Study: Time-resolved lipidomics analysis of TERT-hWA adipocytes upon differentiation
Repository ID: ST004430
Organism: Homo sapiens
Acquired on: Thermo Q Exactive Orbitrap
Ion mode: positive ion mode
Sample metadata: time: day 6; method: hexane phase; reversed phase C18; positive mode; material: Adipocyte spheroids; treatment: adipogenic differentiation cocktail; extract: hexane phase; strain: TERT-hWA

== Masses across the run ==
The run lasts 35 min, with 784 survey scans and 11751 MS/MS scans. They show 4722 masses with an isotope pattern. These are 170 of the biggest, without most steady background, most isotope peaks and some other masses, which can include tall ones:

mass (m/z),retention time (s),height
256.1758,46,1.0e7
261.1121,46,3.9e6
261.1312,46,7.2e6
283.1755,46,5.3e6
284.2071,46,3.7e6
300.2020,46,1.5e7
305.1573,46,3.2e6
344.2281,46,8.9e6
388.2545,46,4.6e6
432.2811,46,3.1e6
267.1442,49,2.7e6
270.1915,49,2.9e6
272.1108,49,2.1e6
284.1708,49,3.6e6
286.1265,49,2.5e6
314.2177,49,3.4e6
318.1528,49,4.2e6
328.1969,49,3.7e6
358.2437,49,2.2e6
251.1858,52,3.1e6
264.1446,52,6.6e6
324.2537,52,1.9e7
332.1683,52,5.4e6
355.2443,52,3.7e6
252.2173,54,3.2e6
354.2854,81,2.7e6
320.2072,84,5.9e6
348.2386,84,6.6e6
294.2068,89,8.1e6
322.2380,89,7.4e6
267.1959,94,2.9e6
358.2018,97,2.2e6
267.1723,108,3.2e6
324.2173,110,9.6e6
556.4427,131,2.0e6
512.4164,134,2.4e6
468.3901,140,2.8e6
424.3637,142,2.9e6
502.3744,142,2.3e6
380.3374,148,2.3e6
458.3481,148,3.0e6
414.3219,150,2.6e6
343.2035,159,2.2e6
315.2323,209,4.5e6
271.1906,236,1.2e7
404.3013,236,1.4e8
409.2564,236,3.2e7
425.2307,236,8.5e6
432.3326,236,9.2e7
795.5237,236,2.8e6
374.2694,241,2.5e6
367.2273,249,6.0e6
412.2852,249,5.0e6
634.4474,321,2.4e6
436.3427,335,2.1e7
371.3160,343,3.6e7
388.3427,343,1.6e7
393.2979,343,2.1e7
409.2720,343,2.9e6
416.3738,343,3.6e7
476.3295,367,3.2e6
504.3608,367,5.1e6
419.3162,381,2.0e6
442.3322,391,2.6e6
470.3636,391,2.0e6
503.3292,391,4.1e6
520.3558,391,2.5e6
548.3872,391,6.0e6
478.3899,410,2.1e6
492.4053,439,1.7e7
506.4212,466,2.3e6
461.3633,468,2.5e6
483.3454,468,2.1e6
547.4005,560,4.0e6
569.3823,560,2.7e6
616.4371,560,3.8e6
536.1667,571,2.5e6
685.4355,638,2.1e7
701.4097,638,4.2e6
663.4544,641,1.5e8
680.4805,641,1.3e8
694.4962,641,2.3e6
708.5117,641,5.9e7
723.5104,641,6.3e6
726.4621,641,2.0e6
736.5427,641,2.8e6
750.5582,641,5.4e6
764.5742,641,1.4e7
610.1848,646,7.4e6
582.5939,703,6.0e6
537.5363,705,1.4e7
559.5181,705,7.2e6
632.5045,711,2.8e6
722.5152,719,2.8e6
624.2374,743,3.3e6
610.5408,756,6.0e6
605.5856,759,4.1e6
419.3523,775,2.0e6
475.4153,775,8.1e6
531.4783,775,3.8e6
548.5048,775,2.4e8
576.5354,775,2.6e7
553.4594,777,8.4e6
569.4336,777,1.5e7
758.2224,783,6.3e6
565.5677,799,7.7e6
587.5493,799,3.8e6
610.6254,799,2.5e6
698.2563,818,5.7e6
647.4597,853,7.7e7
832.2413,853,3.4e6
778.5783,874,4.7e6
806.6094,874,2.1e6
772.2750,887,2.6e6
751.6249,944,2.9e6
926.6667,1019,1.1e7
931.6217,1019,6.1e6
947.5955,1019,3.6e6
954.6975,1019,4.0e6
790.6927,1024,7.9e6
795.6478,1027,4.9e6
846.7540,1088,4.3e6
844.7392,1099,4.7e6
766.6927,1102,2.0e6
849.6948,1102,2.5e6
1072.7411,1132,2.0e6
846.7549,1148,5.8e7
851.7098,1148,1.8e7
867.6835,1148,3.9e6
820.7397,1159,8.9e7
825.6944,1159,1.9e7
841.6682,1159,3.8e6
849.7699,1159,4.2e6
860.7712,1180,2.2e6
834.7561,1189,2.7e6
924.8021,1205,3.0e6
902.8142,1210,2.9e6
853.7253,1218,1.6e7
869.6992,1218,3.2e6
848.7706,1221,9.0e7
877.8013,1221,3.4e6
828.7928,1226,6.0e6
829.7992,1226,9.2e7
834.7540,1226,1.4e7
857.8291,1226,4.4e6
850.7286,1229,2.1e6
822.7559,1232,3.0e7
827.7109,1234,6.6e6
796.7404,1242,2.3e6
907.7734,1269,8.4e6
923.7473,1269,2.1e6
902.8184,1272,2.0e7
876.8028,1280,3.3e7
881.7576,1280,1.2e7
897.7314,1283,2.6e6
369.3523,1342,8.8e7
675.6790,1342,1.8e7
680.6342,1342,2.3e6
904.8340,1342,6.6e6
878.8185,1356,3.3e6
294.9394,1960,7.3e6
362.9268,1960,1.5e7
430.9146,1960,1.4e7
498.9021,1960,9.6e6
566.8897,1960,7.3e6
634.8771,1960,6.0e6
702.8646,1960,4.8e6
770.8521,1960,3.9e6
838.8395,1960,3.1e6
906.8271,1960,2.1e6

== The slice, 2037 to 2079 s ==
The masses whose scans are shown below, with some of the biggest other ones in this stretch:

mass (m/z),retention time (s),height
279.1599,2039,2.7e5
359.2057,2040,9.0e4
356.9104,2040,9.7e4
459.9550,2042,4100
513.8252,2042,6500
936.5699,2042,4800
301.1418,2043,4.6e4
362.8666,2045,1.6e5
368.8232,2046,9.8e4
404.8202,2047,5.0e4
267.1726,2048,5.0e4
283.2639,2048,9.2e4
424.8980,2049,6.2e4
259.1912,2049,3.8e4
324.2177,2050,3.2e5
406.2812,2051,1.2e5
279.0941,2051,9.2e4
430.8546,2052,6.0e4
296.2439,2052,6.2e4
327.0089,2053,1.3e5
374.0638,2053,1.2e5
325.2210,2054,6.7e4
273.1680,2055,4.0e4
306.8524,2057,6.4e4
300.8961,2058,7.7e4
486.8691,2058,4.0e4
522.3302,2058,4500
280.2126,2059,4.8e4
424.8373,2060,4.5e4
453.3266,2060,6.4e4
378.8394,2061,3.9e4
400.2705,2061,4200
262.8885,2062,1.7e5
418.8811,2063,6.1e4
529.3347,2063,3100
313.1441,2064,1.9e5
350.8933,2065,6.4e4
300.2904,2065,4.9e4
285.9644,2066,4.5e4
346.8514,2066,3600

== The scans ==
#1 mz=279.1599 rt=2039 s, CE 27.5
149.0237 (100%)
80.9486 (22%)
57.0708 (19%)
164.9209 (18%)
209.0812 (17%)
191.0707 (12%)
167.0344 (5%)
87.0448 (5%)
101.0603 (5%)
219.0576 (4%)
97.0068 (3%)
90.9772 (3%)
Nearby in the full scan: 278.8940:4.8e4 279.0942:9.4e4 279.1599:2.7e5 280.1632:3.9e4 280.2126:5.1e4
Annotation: [M+H]+ of C16H22O4; a weak lead is Dibutyl phthalate, CCCCOC(=O)c1ccccc1C(=O)OCCCC or something close to it. Confidence 0.65. Class: Benzene and substituted derivatives.
Peak formulas, by exact mass: 209.0812: C11H13O4+ (C5H10 lost) | 191.0707: C11H11O3+ (C5H12O lost) | 167.0344: C8H7O4+ | 149.0237: C8H5O3+ | 101.0603: C5H9O2+ | 87.0448: C4H7O2+ | 57.0708: C4H9+

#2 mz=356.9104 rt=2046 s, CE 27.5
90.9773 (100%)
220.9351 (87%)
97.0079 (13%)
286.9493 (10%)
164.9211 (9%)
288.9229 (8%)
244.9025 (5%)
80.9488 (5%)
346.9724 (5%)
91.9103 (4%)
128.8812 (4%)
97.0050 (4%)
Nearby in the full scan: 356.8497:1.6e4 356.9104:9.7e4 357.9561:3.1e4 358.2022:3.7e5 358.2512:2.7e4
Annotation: Likely inorganic or metal-containing ion. This scan alone may not settle the call. Confidence 0.78.

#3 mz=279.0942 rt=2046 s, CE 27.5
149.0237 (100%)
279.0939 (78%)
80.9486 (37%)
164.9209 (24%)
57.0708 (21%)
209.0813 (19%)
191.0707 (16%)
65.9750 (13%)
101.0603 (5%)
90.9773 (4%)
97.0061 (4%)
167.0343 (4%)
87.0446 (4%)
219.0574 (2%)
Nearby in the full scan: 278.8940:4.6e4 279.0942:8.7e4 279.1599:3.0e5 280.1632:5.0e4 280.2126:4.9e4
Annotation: Best ion formula, uncertain: C18H16OP+. Some main peaks are unassigned, so the spectrum may be mixed. The spectrum may be mixed.

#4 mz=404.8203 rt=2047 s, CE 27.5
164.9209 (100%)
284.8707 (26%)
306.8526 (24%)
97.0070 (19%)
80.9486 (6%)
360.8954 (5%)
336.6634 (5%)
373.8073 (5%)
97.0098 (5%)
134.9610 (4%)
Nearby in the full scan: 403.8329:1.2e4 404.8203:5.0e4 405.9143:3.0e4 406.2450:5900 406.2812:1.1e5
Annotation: Likely inorganic or metal-containing ion. Confidence 0.80.

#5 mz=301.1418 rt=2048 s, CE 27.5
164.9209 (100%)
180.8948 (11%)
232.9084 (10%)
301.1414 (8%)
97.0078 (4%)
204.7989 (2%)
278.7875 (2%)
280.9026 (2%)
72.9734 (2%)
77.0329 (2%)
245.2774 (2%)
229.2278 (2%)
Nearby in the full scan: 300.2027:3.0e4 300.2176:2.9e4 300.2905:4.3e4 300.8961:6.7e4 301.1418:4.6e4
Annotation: The ion is C16H22NaO4+. Another ion of the same compound would help confirm this. Some main peaks are unassigned, so the spectrum may be mixed. The spectrum may be mixed.

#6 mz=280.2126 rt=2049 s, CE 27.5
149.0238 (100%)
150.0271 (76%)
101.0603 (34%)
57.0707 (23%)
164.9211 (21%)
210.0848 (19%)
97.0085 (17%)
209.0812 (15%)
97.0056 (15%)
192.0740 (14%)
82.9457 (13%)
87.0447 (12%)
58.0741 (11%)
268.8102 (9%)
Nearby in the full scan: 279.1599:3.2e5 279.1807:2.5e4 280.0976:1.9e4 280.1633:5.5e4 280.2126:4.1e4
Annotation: Best ion formula, uncertain: C13H30NO5+. The spectrum may be mixed.

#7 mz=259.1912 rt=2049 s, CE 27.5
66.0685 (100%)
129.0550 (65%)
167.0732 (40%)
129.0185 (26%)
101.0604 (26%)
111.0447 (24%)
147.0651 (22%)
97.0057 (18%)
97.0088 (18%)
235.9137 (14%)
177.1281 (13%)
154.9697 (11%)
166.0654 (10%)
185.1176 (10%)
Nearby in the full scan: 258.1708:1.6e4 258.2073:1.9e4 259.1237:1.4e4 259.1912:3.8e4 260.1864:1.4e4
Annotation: Best ion formula, uncertain: C14H27O4+. The spectrum may be mixed.

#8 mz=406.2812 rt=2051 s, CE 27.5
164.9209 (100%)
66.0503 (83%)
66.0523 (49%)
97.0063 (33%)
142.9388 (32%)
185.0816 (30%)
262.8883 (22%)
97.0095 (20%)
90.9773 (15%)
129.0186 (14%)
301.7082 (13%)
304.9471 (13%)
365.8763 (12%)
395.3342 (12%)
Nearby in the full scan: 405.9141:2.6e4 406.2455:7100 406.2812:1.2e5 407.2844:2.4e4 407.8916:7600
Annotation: Best ion formula, uncertain: C20H40NO7+. This spectrum alone may not be enough to confirm it. Some main peaks are unassigned, so the spectrum may be mixed.

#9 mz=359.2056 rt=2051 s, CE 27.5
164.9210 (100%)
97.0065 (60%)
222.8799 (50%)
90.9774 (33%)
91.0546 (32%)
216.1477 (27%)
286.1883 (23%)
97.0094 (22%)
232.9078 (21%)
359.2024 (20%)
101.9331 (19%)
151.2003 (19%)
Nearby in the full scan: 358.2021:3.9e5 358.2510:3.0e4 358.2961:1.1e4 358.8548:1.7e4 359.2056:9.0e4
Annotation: Best ion formula, uncertain: C21H28NO4+. What was isolated is the M+1 isotope of that ion.

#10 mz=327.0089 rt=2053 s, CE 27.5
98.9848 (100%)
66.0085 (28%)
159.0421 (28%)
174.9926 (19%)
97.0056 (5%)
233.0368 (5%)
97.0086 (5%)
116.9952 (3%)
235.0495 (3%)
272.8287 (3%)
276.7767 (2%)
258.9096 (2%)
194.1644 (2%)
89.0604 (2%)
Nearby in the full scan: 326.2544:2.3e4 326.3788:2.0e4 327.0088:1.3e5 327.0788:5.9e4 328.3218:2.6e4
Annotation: Best ion formula, uncertain: C9H19Cl3O4P+.

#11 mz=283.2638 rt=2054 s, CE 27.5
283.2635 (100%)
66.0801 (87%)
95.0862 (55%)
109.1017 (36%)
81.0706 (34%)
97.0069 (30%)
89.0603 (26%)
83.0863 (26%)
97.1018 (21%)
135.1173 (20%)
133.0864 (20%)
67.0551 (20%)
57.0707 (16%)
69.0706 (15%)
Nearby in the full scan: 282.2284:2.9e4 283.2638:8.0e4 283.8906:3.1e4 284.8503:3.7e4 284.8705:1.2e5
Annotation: Likely formula C18H34O2 ([M+H]+, ion C18H35O2+). This scan alone may not settle the call. Confidence 0.89.
Peak formulas, by exact mass: 283.2635: C18H35O2+ (precursor) | 135.1173: C10H15+ | 109.1017: C8H13+ | 97.1018: C7H13+ | 95.0862: C7H11+ | 83.0863: C6H11+ | 81.0706: C6H9+ | 69.0706: C5H9+ | 67.0551: C5H7+ | 57.0707: C4H9+

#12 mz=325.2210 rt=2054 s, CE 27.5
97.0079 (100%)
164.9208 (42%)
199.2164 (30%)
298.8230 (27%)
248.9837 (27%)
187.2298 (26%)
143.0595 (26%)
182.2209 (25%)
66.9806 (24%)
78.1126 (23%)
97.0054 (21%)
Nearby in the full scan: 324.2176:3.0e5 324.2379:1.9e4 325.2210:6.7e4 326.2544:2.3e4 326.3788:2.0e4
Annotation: Best ion formula, uncertain: C18H30NO4+. What was isolated is the M+1 isotope of that ion.

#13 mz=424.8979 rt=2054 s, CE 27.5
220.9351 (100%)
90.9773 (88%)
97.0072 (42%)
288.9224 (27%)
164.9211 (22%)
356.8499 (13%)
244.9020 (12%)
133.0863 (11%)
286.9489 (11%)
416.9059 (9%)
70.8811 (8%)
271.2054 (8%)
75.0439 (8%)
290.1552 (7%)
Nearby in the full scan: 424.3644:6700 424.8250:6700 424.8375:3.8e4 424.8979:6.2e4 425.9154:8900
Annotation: Likely inorganic or metal-containing ion. This scan alone may not settle the call. Confidence 0.78.

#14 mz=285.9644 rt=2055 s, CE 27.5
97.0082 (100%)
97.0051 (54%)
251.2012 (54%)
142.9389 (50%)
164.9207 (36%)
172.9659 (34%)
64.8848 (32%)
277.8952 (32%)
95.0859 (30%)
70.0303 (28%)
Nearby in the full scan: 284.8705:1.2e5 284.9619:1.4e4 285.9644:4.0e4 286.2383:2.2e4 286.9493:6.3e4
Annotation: Likely inorganic or metal-containing ion. This scan alone may not settle the call. Confidence 0.78. The spectrum may be mixed.

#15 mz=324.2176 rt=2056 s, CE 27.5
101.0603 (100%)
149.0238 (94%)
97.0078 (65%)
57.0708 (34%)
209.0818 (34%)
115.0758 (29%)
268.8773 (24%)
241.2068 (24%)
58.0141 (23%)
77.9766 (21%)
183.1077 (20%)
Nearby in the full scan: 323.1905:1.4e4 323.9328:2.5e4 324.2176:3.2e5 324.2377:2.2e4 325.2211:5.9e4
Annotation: Likely Dipentyl phthalate, CCCCCOC(=O)c1ccccc1C(=O)OCCCCC or a close isomer (C18H26O4, [M+NH4]+). Confidence 0.79. Class: Benzene and substituted derivatives.
Peak formulas, by exact mass: 209.0818: C11H13O4+ | 149.0238: C8H5O3+ | 115.0758: C6H11O2+ | 101.0603: C5H9O2+ | 57.0708: C4H9+
Candidates for C18H26O4 [M+NH4]+, with the chance of each: 0.31 Dipentyl phthalate, CCCCCOC(=O)c1ccccc1C(=O)OCCCCC | 0.04 Diisopentyl phthalate, CC(C)CCOC(=O)c1ccccc1C(=O)OCCC(C)C | 0.04 CC(C)CCCOC(=O)c1ccccc1C(=O)OCC(C)C | 0.61 none of these

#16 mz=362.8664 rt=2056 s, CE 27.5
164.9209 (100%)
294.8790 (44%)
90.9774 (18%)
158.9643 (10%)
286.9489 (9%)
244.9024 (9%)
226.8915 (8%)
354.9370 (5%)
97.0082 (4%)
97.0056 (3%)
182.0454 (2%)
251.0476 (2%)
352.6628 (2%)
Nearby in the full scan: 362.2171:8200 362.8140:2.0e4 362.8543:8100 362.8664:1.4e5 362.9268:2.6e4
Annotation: Likely inorganic or metal-containing ion. Confidence 0.80.

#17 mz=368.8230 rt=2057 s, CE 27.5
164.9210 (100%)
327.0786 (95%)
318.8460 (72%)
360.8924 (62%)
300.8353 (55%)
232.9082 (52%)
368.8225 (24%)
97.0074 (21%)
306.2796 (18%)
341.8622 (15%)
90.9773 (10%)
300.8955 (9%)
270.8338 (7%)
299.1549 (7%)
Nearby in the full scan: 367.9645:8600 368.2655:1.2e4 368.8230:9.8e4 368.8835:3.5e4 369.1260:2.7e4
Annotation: Likely inorganic or metal-containing ion. Confidence 0.80.

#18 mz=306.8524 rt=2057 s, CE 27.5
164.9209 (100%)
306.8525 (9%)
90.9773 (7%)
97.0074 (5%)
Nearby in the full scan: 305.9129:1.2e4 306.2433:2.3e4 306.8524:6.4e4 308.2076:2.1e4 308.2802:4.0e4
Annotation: Likely inorganic or metal-containing ion. Confidence 0.80.

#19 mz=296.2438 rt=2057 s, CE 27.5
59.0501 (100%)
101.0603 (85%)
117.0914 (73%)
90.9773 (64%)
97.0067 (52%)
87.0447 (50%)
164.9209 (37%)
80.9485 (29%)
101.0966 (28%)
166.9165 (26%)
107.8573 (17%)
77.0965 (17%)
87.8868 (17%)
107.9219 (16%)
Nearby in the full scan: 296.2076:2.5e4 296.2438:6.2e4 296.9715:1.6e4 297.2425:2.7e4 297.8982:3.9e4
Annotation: Best ion formula, uncertain: C14H34NO5+. This spectrum alone may not be enough to confirm it. Confidence 0.82. The spectrum may be mixed.
Peak formulas, by exact mass: 117.0914: C6H13O2+ | 101.0966: C6H13O+ | 101.0603: C5H9O2+ | 87.0447: C4H7O2+ | 59.0501: C3H7O+
Candidates for C14H30O5 [M+NH4]+, with the chance of each: 0.35 1-[2-[2-[2-(2-ethoxyethoxy)ethoxy]ethoxy]ethoxy]butane, CCCCOCCOCCOCCOCCOCC | 0.65 none of these

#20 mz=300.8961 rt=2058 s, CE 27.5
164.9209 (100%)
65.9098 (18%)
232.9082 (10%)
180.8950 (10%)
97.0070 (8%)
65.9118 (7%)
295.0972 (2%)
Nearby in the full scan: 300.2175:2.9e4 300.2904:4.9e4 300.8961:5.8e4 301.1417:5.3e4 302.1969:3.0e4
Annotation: Likely inorganic or metal-containing ion. Confidence 0.80. The spectrum may be mixed.

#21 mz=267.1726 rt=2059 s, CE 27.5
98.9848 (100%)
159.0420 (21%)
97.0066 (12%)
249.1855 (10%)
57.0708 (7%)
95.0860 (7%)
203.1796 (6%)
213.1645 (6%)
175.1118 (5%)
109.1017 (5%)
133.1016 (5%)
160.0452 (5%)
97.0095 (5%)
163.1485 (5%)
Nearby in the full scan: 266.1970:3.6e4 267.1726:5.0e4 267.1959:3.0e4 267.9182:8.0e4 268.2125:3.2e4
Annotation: [M+H]+ of C12H27O4P; best candidate, uncertain: Tributyl phosphate, CCCCOP(=O)(OCCCC)OCCCC. Confidence 0.57. Class: Organic phosphoric acids and derivatives. The spectrum may be mixed.
Peak formulas, by exact mass: 163.1485: C12H19+ | 133.1016: C10H13+ | 109.1017: C8H13+ | 98.9848: H4O4P+ | 95.0860: C7H11+ | 57.0708: C4H9+
Candidates for C12H27O4P [M+H]+, with the chance of each: 0.57 Tributyl phosphate, CCCCOP(=O)(OCCCC)OCCCC | 0.05 Triisobutyl phosphate, CC(C)COP(=O)(OCC(C)C)OCC(C)C | 0.38 none of these

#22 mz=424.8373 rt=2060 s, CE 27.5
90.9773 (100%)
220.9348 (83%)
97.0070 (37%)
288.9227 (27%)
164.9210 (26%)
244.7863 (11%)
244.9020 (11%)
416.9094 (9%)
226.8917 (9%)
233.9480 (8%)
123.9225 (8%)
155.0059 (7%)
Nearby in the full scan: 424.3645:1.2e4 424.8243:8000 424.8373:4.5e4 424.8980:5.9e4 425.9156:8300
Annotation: Likely inorganic or metal-containing ion. Confidence 0.80. The spectrum may be mixed.

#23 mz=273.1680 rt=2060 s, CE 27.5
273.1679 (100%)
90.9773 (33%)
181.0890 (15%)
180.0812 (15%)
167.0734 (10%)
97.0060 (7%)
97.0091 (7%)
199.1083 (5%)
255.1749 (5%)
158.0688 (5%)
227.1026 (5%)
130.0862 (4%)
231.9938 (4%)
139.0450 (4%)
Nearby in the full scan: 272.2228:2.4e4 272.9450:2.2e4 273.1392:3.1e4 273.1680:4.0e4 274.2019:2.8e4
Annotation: The ion is C12H26NaO5+. Another ion of the same compound would help confirm this. The spectrum may be mixed.

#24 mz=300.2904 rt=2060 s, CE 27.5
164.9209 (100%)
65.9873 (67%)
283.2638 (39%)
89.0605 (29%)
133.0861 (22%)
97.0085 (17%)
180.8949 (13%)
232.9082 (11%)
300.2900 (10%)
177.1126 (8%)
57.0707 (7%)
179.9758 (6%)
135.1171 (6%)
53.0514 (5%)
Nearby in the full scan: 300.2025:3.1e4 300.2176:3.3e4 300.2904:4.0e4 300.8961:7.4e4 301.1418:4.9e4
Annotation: Best ion formula, uncertain: C18H38NO2+. Some main peaks are unassigned, so the spectrum may be mixed. The spectrum may be mixed.

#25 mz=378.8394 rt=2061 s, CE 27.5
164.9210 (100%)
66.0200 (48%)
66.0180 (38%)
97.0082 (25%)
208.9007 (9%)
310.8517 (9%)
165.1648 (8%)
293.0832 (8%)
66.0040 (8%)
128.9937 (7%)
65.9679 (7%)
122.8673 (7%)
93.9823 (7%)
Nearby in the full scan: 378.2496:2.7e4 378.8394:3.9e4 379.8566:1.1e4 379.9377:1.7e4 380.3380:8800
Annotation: Likely inorganic or metal-containing ion. This scan alone may not settle the call. Confidence 0.78.

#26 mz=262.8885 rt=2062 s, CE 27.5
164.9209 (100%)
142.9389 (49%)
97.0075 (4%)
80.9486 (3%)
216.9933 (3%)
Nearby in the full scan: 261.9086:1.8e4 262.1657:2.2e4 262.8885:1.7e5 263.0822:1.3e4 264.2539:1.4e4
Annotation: Likely inorganic or metal-containing ion. Confidence 0.80.

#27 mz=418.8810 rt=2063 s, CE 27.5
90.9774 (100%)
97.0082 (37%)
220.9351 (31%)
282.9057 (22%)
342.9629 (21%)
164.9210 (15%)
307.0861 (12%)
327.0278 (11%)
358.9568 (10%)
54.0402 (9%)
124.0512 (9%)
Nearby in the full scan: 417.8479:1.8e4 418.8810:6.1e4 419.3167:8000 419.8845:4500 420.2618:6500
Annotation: Likely inorganic or metal-containing ion. Confidence 0.80.

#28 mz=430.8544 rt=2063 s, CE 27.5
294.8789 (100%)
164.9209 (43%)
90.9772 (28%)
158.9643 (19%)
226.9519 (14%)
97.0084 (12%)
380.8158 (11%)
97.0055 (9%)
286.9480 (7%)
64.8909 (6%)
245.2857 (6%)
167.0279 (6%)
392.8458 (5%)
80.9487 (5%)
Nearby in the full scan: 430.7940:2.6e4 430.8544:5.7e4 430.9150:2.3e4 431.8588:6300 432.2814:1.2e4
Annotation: Likely inorganic or metal-containing ion. Confidence 0.80. The spectrum may be mixed.

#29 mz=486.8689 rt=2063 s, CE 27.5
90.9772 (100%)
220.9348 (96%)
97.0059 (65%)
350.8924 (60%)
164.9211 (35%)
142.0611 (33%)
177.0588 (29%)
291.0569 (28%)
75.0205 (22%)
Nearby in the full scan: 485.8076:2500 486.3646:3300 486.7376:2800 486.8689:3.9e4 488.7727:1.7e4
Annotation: Likely inorganic or metal-containing ion. Confidence 0.80.

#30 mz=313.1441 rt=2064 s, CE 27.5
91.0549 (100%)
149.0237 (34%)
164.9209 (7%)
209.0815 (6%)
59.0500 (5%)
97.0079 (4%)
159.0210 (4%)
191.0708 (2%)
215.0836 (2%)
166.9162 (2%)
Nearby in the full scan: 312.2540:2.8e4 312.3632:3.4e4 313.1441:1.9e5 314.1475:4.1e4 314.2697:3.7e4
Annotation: Likely Benzyl butyl phthalate, CCCCOC(=O)c1ccccc1C(=O)OCc1ccccc1 or a close isomer (C19H20O4, [M+H]+). Confidence 0.82. Class: Benzene and substituted derivatives.
Peak formulas, by exact mass: 209.0815: C11H13O4+ | 149.0237: C8H5O3+ | 91.0549: C7H7+ | 59.0500: C3H7O+

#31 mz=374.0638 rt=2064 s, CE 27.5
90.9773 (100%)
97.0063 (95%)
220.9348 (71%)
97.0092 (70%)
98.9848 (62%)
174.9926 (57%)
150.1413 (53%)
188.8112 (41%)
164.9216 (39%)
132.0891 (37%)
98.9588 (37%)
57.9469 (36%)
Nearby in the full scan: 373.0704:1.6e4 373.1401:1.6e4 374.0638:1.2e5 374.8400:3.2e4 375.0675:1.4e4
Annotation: Likely inorganic or metal-containing ion. This scan alone may not settle the call. Confidence 0.78.

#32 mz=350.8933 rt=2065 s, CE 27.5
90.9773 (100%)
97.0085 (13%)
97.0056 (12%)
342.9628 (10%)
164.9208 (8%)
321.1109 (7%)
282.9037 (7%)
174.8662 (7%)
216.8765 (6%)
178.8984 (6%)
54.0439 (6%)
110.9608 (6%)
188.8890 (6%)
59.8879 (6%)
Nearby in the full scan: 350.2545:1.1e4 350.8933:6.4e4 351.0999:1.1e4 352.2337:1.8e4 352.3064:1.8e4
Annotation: Likely inorganic or metal-containing ion. This scan alone may not settle the call. Confidence 0.78.

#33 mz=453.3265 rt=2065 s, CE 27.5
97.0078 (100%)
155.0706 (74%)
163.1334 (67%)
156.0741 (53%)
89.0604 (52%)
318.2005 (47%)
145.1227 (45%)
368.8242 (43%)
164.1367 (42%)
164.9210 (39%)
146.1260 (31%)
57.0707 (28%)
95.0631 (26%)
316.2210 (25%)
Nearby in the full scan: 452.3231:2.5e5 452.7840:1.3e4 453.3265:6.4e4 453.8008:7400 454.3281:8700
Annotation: The ion is C22H46NO8+. What was isolated is the M+1 isotope of that ion.

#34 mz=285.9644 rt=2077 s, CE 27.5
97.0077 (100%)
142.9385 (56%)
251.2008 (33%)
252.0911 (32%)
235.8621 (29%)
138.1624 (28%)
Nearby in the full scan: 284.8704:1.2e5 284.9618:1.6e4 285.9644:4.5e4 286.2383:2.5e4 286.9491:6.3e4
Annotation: Likely inorganic or metal-containing ion. This scan alone may not settle the call. Confidence 0.78. The spectrum may be mixed.

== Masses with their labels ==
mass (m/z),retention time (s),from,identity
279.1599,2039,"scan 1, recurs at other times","tentatively Dibutyl phthalate or an isomer, C16H22O4 [M+H]+, usually a lab contaminant (perhaps background, or a peak's tail)"
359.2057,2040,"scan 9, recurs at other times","perhaps an isotope peak of C21H28NO4+ (perhaps background, or a peak's tail)"
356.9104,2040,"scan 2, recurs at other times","probably an inorganic or metal-containing ion (perhaps background, or a peak's tail)"
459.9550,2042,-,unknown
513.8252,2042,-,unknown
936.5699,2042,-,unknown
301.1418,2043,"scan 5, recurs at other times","probably C16H22NaO4+ (the spectrum may be mixed) (perhaps background, or a peak's tail)"
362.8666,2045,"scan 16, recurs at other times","probably an inorganic or metal-containing ion (perhaps background, or a peak's tail)"
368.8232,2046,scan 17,probably an inorganic or metal-containing ion
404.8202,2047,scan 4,probably an inorganic or metal-containing ion
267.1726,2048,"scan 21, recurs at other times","tentatively Tributyl phosphate, C12H27O4P [M+H]+ (the spectrum may be mixed), usually a lab contaminant (perhaps background, or a peak's tail)"
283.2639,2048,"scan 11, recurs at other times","probably C18H34O2 [M+H]+ (perhaps background, or a peak's tail)"
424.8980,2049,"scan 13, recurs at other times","probably an inorganic or metal-containing ion (perhaps background, or a peak's tail)"
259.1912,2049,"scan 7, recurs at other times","tentatively C14H27O4+ (the spectrum may be mixed) (perhaps background, or a peak's tail)"
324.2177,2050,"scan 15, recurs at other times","likely Dipentyl phthalate or an isomer, C18H26O4 [M+NH4]+, usually a lab contaminant (perhaps background, or a peak's tail)"
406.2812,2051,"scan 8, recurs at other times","tentatively C20H40NO7+ (the spectrum may be mixed) (perhaps background, or a peak's tail)"
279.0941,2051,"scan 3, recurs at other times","tentatively C18H16OP+ (the spectrum may be mixed) (perhaps background, or a peak's tail)"
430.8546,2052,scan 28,probably an inorganic or metal-containing ion
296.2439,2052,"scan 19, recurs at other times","tentatively C14H34NO5+ (the spectrum may be mixed) (perhaps background, or a peak's tail)"
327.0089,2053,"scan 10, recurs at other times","tentatively C9H19Cl3O4P+ (perhaps background, or a peak's tail)"
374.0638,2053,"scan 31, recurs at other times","probably an inorganic or metal-containing ion (perhaps background, or a peak's tail)"
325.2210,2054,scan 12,perhaps an isotope peak of C18H30NO4+
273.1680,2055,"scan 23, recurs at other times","probably C12H26NaO5+ (the spectrum may be mixed) (perhaps background, or a peak's tail)"
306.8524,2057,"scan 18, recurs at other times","probably an inorganic or metal-containing ion (perhaps background, or a peak's tail)"
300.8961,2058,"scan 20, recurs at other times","probably an inorganic or metal-containing ion (perhaps background, or a peak's tail)"
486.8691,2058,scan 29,probably an inorganic or metal-containing ion
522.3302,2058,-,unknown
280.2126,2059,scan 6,tentatively C13H30NO5+ (the spectrum may be mixed)
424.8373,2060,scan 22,probably an inorganic or metal-containing ion
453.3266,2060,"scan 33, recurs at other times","perhaps an isotope peak of C22H46NO8+ (perhaps background, or a peak's tail)"
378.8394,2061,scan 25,probably an inorganic or metal-containing ion
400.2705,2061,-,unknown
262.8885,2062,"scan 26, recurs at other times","probably an inorganic or metal-containing ion (perhaps background, or a peak's tail)"
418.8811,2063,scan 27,probably an inorganic or metal-containing ion
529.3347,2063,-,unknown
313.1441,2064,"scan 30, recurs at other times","likely Benzyl butyl phthalate or an isomer, C19H20O4 [M+H]+, usually a lab contaminant (perhaps background, or a peak's tail)"
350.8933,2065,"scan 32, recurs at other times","probably an inorganic or metal-containing ion (perhaps background, or a peak's tail)"
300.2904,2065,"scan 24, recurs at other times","tentatively C18H38NO2+ (the spectrum may be mixed) (perhaps background, or a peak's tail)"
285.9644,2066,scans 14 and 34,probably an inorganic or metal-containing ion
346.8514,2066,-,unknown